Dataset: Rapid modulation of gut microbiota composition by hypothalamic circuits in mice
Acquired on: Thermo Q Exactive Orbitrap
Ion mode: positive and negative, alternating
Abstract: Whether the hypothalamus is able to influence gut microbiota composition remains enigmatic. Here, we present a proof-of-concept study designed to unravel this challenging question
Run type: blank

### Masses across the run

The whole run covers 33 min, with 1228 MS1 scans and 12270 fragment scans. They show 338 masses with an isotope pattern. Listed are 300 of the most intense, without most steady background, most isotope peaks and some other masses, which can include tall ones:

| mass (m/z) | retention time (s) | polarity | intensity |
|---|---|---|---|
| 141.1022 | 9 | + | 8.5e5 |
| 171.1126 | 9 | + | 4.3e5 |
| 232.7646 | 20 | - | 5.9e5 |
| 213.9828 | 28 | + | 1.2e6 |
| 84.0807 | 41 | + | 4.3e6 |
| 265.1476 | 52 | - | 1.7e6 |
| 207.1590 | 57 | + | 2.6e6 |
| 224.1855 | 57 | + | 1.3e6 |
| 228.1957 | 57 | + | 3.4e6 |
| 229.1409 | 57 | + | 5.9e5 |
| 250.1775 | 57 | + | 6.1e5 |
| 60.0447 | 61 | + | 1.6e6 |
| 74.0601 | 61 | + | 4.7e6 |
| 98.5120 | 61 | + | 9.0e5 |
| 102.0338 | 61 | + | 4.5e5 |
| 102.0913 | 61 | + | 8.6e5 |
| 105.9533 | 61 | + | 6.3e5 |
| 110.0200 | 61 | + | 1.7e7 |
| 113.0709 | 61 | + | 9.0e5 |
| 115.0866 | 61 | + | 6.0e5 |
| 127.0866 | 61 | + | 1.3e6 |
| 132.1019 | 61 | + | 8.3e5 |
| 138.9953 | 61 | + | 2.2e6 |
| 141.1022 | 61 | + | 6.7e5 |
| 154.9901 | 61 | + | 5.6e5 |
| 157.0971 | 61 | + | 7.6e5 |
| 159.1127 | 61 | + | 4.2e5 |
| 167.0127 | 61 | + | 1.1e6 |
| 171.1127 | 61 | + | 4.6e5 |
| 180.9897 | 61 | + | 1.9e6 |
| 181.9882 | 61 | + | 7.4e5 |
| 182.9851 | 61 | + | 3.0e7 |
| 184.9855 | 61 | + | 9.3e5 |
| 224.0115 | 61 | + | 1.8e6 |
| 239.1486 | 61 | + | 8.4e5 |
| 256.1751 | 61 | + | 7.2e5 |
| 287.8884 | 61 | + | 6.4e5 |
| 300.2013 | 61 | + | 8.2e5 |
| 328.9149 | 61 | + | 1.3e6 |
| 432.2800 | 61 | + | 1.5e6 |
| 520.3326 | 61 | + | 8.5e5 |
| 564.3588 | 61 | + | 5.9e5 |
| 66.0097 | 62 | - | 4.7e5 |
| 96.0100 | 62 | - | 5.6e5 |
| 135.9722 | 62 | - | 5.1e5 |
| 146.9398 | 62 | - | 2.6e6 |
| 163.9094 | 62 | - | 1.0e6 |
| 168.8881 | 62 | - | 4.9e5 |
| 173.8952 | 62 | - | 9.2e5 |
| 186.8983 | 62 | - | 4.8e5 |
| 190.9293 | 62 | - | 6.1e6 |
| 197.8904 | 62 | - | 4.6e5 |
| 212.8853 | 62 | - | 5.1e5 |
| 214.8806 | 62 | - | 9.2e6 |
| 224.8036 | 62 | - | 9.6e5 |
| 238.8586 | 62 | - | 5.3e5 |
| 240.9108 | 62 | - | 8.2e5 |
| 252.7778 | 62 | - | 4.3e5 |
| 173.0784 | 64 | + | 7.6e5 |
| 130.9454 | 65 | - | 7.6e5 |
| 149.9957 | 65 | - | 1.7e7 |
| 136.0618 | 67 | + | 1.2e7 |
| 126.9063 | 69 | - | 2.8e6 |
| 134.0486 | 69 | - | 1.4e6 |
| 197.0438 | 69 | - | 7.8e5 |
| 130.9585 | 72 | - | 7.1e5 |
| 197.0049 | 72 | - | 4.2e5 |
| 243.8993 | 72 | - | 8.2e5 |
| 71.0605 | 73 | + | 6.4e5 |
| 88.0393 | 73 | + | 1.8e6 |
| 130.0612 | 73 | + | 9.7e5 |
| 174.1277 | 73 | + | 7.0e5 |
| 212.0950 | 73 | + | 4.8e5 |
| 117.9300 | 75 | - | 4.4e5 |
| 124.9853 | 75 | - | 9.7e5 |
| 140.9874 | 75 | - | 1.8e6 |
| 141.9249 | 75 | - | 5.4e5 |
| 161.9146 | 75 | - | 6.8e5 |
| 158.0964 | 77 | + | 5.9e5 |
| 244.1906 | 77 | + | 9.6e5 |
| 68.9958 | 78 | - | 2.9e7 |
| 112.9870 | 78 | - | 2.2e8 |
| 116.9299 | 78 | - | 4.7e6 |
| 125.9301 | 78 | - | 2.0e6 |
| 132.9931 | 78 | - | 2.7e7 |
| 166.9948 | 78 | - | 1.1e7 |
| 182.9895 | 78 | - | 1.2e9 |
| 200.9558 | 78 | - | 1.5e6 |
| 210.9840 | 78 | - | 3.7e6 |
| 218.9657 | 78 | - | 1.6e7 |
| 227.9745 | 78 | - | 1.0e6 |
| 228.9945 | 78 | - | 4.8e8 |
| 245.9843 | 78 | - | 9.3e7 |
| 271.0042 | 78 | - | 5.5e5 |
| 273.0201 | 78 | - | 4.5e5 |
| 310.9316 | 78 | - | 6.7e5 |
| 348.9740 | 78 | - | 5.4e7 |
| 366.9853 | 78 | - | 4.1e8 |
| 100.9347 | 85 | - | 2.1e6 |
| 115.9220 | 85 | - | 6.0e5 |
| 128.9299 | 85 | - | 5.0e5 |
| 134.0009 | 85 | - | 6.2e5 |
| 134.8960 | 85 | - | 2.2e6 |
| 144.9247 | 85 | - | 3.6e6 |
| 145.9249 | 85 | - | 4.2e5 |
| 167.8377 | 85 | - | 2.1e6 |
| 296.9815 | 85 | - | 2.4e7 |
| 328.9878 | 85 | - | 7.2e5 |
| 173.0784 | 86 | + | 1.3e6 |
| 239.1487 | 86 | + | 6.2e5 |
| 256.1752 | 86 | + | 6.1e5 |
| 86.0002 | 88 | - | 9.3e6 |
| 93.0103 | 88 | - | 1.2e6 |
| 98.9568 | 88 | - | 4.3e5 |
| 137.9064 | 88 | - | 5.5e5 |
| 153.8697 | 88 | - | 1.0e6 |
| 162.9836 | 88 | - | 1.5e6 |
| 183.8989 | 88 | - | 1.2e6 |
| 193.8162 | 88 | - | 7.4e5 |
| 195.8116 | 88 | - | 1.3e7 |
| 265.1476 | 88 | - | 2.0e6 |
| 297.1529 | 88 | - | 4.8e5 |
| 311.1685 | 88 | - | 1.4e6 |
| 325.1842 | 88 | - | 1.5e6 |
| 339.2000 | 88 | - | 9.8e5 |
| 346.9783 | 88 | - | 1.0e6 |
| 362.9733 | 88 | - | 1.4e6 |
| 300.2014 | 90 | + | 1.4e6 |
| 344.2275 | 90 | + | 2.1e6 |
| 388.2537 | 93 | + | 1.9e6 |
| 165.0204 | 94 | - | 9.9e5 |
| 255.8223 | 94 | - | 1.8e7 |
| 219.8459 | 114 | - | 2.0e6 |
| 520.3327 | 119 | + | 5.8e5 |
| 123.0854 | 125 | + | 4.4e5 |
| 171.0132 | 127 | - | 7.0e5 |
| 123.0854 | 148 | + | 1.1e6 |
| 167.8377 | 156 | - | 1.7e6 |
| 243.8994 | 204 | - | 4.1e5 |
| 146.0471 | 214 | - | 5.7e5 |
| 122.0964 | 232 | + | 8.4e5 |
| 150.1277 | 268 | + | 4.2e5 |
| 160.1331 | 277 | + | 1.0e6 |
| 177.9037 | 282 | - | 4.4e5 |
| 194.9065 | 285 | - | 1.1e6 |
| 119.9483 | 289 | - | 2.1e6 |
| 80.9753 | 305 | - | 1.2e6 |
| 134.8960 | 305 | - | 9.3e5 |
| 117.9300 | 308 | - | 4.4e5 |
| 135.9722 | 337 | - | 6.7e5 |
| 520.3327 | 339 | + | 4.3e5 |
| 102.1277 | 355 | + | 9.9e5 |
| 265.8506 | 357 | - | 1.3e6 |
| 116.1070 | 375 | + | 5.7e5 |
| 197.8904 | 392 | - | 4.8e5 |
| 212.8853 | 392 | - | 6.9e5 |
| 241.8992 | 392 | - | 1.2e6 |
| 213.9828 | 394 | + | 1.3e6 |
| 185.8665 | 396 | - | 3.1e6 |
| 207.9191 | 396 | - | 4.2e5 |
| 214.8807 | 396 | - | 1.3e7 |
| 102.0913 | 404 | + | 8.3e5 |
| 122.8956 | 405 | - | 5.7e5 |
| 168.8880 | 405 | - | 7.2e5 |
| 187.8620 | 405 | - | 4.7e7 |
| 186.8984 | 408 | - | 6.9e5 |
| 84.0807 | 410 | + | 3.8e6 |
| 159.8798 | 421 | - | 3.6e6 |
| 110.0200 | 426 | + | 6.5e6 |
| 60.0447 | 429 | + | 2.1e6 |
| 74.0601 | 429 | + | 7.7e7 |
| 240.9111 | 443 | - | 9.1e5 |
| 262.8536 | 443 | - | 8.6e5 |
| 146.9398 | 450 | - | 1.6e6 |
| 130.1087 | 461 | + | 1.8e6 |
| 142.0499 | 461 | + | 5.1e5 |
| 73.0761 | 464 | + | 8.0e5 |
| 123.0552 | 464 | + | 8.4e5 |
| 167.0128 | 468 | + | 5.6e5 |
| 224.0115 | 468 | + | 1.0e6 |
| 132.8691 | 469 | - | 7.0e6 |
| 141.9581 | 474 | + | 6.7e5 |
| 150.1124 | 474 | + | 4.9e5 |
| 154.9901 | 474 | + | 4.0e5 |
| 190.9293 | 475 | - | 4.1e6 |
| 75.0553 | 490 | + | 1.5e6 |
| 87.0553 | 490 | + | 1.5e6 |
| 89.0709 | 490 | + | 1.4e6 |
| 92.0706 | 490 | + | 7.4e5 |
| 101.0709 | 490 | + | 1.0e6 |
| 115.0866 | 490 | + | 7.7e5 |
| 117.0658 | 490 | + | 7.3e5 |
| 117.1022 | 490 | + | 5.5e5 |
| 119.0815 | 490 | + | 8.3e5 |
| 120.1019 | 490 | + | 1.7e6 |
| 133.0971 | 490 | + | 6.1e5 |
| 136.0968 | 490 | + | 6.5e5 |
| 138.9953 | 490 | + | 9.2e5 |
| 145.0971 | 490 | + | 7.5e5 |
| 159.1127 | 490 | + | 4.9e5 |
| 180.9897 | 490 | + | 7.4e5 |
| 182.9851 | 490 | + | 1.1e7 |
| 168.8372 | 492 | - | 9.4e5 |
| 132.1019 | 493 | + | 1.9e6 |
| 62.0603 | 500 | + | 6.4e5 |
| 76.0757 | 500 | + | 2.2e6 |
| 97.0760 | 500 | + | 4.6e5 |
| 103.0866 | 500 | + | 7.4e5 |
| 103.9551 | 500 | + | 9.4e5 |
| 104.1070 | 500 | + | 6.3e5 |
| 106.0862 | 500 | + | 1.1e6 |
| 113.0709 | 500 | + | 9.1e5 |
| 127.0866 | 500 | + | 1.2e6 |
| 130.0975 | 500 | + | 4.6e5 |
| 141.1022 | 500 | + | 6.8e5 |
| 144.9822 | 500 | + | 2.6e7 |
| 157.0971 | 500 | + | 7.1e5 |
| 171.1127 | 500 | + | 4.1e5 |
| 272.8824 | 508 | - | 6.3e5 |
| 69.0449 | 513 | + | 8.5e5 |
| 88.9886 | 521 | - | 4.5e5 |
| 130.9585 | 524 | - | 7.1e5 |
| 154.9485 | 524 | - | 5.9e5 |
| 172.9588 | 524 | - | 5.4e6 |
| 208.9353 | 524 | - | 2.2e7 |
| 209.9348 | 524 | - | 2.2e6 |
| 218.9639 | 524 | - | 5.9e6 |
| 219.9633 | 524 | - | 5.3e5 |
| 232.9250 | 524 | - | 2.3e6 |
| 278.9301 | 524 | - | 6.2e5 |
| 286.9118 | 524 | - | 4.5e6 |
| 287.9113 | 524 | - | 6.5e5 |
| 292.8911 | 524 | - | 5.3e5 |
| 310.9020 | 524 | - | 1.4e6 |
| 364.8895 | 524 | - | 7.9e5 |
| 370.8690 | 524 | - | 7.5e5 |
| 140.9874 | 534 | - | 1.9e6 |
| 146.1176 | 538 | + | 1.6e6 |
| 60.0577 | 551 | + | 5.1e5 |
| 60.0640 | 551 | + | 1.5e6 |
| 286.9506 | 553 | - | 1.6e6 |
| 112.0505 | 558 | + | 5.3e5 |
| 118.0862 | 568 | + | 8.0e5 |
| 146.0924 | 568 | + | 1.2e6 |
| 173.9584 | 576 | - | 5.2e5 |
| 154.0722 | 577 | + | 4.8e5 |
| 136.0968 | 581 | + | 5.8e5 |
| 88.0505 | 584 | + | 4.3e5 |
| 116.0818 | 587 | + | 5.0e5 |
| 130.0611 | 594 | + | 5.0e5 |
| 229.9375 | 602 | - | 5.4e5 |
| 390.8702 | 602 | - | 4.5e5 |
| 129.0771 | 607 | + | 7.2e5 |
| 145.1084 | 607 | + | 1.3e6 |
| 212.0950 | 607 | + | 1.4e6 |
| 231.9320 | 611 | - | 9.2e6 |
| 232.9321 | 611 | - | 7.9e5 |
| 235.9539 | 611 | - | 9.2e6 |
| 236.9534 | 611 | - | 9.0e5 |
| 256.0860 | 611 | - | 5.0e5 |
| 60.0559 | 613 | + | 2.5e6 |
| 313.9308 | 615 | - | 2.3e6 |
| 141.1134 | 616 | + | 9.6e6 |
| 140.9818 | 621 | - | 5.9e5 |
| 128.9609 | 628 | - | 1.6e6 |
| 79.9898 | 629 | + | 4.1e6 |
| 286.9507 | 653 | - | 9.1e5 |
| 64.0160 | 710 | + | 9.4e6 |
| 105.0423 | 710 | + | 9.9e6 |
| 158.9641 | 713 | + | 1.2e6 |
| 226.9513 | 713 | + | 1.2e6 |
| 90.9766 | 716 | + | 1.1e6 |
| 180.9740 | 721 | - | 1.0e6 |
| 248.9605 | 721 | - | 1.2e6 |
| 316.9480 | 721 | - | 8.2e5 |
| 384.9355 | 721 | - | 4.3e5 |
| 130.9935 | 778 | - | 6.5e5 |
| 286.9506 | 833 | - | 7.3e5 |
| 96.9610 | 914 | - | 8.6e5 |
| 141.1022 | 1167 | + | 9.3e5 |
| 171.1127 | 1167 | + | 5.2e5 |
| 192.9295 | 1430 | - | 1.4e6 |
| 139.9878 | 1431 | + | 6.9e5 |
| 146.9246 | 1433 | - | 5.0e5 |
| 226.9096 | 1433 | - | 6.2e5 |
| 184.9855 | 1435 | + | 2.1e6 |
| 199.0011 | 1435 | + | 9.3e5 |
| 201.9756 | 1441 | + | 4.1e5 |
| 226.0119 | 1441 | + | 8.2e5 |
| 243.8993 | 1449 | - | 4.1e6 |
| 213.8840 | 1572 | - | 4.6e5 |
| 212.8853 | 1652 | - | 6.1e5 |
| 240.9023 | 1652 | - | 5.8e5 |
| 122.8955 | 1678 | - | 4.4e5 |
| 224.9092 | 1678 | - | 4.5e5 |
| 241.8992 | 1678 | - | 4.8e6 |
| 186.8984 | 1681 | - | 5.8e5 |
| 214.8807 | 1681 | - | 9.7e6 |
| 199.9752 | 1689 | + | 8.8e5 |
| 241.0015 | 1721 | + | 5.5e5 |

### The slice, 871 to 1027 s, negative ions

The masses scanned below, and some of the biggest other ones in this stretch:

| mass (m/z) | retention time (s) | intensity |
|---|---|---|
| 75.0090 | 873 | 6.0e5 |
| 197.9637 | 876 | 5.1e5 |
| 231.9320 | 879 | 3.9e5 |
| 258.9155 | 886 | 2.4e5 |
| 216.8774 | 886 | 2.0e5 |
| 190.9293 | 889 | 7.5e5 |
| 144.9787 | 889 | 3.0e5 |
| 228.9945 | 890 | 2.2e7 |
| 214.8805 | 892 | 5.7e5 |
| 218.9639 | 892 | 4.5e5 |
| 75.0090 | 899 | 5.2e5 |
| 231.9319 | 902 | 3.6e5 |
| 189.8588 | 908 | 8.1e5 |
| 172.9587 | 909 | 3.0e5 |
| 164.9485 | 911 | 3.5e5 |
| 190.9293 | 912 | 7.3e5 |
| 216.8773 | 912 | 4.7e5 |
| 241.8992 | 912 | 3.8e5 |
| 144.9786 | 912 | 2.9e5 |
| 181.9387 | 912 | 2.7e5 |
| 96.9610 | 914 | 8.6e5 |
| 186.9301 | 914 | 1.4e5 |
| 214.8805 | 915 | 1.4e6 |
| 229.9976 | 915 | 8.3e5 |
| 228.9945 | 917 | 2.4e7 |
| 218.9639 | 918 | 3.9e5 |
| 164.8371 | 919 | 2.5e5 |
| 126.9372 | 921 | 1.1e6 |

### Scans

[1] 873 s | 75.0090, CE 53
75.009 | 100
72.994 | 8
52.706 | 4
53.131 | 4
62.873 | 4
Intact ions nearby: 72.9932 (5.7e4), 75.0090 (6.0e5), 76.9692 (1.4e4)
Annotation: Best ion formula, uncertain: C2H3O3-. May be an in-source fragment.

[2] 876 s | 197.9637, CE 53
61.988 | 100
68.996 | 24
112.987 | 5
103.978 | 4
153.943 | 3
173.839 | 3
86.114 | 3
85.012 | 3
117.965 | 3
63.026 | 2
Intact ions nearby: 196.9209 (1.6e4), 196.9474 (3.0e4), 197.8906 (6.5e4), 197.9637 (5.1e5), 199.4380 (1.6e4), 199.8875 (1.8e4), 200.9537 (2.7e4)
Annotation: Probably not a sample metabolite as such: salt cluster ion, C2NO5F3Na-. Confidence 0.97.

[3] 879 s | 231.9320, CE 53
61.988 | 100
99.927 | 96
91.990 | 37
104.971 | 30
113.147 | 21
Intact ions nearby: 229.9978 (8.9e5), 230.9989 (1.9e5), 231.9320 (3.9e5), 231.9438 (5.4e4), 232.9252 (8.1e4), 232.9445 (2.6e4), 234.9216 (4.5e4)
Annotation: Likely inorganic or metal-containing ion. A better scan would help confirm this. Confidence 0.78.

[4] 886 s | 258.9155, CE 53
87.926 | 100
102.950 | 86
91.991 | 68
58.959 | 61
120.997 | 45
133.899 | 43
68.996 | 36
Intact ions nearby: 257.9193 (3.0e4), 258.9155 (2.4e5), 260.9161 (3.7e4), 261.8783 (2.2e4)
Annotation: Likely inorganic or metal-containing ion. Confidence 0.80.

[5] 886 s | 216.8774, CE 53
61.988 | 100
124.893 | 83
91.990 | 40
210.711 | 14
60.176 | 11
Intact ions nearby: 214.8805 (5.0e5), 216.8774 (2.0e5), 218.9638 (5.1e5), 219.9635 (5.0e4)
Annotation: Likely inorganic or metal-containing ion. Confidence 0.80.

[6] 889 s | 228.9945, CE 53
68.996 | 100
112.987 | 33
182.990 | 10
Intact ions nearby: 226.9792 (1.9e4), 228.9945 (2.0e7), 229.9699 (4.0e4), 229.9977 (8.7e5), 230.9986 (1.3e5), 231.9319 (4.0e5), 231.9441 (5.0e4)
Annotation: Composition C4H3F6O4-; not identified further. Confidence 0.99. Class: Organooxygen compounds.
Peaks: m/z 182.990 C3HF6O2- loss of CH2O2 | m/z 68.996 CF3- loss of C3H3F3O4

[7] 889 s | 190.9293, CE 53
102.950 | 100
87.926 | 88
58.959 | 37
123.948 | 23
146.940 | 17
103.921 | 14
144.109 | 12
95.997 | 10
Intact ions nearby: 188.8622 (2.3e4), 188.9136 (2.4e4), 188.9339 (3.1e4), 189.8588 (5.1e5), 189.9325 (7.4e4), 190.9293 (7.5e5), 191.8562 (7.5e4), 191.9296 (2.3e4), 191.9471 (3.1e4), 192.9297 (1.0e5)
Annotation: Likely inorganic or metal-containing ion. Confidence 0.80.

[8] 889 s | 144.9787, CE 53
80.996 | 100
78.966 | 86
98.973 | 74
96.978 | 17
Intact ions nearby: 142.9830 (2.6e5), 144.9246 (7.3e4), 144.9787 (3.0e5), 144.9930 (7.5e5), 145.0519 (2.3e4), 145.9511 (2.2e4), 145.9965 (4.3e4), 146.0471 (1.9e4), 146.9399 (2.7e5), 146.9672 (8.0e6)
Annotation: Likely inorganic or metal-containing ion. Confidence 0.80. The spectrum may be mixed.

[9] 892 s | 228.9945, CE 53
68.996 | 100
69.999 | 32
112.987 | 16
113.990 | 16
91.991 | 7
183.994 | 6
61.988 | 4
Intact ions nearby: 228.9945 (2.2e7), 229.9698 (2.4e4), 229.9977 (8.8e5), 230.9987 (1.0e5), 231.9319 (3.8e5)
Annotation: Composition C4H3F6O4-; not identified further. Confidence 0.96. Class: Organooxygen compounds. A better scan would help confirm this.
Peaks: m/z 68.996 CF3- loss of C3H3F3O4

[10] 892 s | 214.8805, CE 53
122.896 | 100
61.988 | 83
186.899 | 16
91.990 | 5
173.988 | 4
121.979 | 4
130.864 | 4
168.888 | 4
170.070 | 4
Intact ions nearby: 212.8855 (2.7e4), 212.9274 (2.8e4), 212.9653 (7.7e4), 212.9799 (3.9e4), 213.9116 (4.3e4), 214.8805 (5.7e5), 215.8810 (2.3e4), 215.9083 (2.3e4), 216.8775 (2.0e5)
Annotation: Likely inorganic or metal-containing ion. Confidence 0.80.

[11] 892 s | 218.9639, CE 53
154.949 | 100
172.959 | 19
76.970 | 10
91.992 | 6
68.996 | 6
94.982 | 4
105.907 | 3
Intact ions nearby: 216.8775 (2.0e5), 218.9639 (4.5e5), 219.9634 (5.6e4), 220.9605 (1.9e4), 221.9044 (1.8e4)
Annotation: Best ion formula, uncertain: C3H7O7S2-. Confidence 0.79.
Peaks: m/z 172.959 C2H5O5S2- loss of CH2O2 | m/z 154.949 C2H3O4S2- loss of CH2O2 + H2O | m/z 76.970 CHO2S- loss of C2H6O5S

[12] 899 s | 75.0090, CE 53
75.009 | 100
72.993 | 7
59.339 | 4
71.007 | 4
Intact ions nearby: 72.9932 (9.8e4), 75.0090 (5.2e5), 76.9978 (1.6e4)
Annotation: Best ion formula, uncertain: C2H3O3-. May be an in-source fragment.

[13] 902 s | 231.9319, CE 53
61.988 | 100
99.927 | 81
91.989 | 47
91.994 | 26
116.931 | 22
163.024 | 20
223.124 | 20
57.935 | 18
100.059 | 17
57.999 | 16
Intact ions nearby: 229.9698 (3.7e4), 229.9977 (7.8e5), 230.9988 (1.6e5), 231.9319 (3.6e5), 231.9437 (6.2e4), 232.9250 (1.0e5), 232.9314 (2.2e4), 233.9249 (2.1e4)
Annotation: Likely inorganic or metal-containing ion. A better scan would help confirm this. Confidence 0.78.

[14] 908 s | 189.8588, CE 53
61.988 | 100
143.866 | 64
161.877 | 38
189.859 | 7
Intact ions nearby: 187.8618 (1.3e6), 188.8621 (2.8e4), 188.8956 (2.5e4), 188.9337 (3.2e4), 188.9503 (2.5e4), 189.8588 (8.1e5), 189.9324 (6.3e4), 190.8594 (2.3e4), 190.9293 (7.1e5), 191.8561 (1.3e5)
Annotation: Likely inorganic or metal-containing ion. A better scan would help confirm this. Confidence 0.78.

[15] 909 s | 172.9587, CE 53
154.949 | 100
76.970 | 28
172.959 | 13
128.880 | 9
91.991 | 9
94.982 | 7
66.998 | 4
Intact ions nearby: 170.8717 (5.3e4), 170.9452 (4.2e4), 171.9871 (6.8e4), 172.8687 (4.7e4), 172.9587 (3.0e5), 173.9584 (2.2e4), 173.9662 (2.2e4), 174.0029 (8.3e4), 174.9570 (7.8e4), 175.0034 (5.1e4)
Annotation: Likely inorganic or metal-containing ion. Confidence 0.80.

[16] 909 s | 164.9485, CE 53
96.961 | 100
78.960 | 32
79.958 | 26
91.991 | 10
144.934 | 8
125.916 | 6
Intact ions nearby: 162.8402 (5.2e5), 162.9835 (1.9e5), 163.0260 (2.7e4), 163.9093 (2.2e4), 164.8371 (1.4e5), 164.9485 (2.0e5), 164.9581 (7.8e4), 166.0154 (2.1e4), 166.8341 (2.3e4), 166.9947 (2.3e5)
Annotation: Likely inorganic or metal-containing ion. Confidence 0.80. The spectrum may be mixed.

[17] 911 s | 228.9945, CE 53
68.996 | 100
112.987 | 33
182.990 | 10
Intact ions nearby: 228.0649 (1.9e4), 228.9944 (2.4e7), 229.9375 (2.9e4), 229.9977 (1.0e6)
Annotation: Composition C4H3F6O4-; not identified further. Confidence 0.99. Class: Organooxygen compounds.
Peaks: m/z 182.990 C3HF6O2- loss of CH2O2 | m/z 68.996 CF3- loss of C3H3F3O4

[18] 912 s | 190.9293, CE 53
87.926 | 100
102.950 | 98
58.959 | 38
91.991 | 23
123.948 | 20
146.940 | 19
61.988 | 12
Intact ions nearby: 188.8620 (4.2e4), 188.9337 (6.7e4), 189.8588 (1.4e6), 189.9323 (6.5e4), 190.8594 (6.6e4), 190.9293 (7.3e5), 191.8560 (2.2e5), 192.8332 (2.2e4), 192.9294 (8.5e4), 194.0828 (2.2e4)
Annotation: Likely inorganic or metal-containing ion. Confidence 0.80.

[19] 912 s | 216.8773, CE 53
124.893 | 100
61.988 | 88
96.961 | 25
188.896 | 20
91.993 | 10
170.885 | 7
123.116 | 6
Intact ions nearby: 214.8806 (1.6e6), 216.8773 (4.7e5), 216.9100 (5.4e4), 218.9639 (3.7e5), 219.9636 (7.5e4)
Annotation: Likely inorganic or metal-containing ion. Confidence 0.80.

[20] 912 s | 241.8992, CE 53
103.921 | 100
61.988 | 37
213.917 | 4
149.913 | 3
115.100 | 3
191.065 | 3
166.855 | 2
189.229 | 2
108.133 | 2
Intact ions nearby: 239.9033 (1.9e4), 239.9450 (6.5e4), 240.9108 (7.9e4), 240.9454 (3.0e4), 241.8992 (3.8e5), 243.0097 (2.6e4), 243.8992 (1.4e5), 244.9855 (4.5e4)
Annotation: Likely inorganic or metal-containing ion. Confidence 0.80.

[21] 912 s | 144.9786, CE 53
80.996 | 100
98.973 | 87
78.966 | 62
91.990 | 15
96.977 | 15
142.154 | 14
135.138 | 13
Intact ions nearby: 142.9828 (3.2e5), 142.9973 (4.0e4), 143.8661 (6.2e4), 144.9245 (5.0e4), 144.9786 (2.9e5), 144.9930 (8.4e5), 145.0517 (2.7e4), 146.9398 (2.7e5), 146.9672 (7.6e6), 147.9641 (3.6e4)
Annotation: Likely inorganic or metal-containing ion. Confidence 0.80. The spectrum may be mixed.

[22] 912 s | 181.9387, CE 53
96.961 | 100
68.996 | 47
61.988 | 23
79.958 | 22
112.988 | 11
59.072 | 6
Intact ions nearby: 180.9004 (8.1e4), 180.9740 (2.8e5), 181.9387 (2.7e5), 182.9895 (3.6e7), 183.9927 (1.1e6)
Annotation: Likely inorganic or metal-containing ion. A better scan would help confirm this. Confidence 0.78.

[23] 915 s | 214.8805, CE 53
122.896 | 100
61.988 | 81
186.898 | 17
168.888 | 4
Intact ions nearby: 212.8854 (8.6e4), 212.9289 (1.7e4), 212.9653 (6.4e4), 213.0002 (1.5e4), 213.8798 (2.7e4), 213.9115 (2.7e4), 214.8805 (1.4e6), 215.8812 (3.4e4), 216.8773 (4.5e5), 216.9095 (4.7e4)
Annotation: Likely inorganic or metal-containing ion. Confidence 0.80.

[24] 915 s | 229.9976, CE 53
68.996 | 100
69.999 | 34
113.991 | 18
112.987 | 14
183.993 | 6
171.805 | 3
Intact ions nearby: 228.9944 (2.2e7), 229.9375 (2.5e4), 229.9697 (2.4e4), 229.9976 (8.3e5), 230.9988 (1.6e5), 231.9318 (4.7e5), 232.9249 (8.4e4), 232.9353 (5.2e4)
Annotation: Composition C4H3F6O4-; not identified further. Confidence 0.96. Class: Organooxygen compounds. What was isolated is the M+1 isotope of that ion.

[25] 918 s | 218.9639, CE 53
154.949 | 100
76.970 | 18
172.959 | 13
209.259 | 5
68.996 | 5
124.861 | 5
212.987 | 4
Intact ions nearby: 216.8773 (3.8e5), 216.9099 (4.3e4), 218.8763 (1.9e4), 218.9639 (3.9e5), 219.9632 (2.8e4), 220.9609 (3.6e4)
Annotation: Best ion formula, uncertain: C3H7O7S2-. Confidence 0.79.
Peaks: m/z 172.959 C2H5O5S2- loss of CH2O2 | m/z 154.949 C2H3O4S2- loss of CH2O2 + H2O | m/z 76.970 CHO2S- loss of C2H6O5S

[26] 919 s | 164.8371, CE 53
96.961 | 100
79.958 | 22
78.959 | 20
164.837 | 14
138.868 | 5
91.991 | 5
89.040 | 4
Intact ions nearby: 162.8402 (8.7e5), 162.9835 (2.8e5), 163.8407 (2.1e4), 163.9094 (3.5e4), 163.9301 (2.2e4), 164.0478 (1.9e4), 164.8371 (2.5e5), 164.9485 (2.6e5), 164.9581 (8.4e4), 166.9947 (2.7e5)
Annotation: Likely inorganic or metal-containing ion. Confidence 0.80. The spectrum may be mixed.

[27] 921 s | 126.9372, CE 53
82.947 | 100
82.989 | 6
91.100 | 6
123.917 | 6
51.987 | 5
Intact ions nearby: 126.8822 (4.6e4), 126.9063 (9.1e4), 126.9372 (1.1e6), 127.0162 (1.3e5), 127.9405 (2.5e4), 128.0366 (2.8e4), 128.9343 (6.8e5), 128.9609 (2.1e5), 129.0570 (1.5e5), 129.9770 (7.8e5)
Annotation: Likely inorganic or metal-containing ion. Confidence 0.65.

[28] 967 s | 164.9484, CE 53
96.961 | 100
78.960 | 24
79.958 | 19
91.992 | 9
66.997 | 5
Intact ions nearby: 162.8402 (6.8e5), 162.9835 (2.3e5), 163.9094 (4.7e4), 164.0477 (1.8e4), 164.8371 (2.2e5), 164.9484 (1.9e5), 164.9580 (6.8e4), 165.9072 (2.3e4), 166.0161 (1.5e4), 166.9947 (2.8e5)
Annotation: Likely inorganic or metal-containing ion. Confidence 0.80. The spectrum may be mixed.

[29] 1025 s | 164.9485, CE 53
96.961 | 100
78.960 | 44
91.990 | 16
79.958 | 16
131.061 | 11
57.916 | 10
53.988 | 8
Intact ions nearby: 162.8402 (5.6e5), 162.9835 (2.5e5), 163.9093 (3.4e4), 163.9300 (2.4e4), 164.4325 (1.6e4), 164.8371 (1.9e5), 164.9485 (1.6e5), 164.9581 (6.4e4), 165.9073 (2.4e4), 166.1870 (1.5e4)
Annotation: Likely inorganic or metal-containing ion. Confidence 0.80. The spectrum may be mixed.

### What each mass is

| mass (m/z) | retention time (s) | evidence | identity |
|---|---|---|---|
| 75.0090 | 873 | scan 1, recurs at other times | tentatively C2H3O3- (perhaps background, or a peak's tail) |
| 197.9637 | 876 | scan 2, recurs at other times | probably a salt cluster ion (perhaps background, or a peak's tail) |
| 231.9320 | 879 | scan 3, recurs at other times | probably an inorganic or metal-containing ion (perhaps background, or a peak's tail) |
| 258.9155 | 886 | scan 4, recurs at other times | probably an inorganic or metal-containing ion (perhaps background, or a peak's tail) |
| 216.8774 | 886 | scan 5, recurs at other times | probably an inorganic or metal-containing ion (perhaps background, or a peak's tail) |
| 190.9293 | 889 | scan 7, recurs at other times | probably an inorganic or metal-containing ion (perhaps background, or a peak's tail) |
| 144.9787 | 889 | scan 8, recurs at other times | probably an inorganic or metal-containing ion (perhaps background, or a peak's tail) |
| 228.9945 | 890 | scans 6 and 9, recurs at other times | C4H3F6O4- (perhaps background, or a peak's tail) |
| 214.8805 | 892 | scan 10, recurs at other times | probably an inorganic or metal-containing ion (perhaps background, or a peak's tail) |
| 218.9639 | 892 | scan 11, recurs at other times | tentatively C3H7O7S2- (perhaps background, or a peak's tail) |
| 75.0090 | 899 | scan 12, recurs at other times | tentatively C2H3O3- (perhaps background, or a peak's tail) |
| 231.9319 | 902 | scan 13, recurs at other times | probably an inorganic or metal-containing ion (perhaps background, or a peak's tail) |
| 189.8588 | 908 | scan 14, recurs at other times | probably an inorganic or metal-containing ion (perhaps background, or a peak's tail) |
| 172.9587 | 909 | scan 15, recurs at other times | probably an inorganic or metal-containing ion (perhaps background, or a peak's tail) |
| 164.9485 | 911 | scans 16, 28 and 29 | probably an inorganic or metal-containing ion |
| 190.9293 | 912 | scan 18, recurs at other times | probably an inorganic or metal-containing ion (perhaps background, or a peak's tail) |
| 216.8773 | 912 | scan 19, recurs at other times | probably an inorganic or metal-containing ion (perhaps background, or a peak's tail) |
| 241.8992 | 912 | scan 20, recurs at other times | probably an inorganic or metal-containing ion (perhaps background, or a peak's tail) |
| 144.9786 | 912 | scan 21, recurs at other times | probably an inorganic or metal-containing ion (perhaps background, or a peak's tail) |
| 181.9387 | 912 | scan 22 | probably an inorganic or metal-containing ion |
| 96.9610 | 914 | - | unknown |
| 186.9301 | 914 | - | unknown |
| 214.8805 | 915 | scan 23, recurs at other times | probably an inorganic or metal-containing ion (perhaps background, or a peak's tail) |
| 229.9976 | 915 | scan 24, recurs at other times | perhaps an isotope peak of C4H3F6O4- (perhaps background, or a peak's tail) |
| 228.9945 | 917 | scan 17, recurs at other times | C4H3F6O4- (perhaps background, or a peak's tail) |
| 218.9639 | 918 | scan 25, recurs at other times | tentatively C3H7O7S2- (perhaps background, or a peak's tail) |
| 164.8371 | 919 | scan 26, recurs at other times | probably an inorganic or metal-containing ion (perhaps background, or a peak's tail) |
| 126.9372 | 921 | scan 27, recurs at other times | probably an inorganic or metal-containing ion (perhaps background, or a peak's tail) |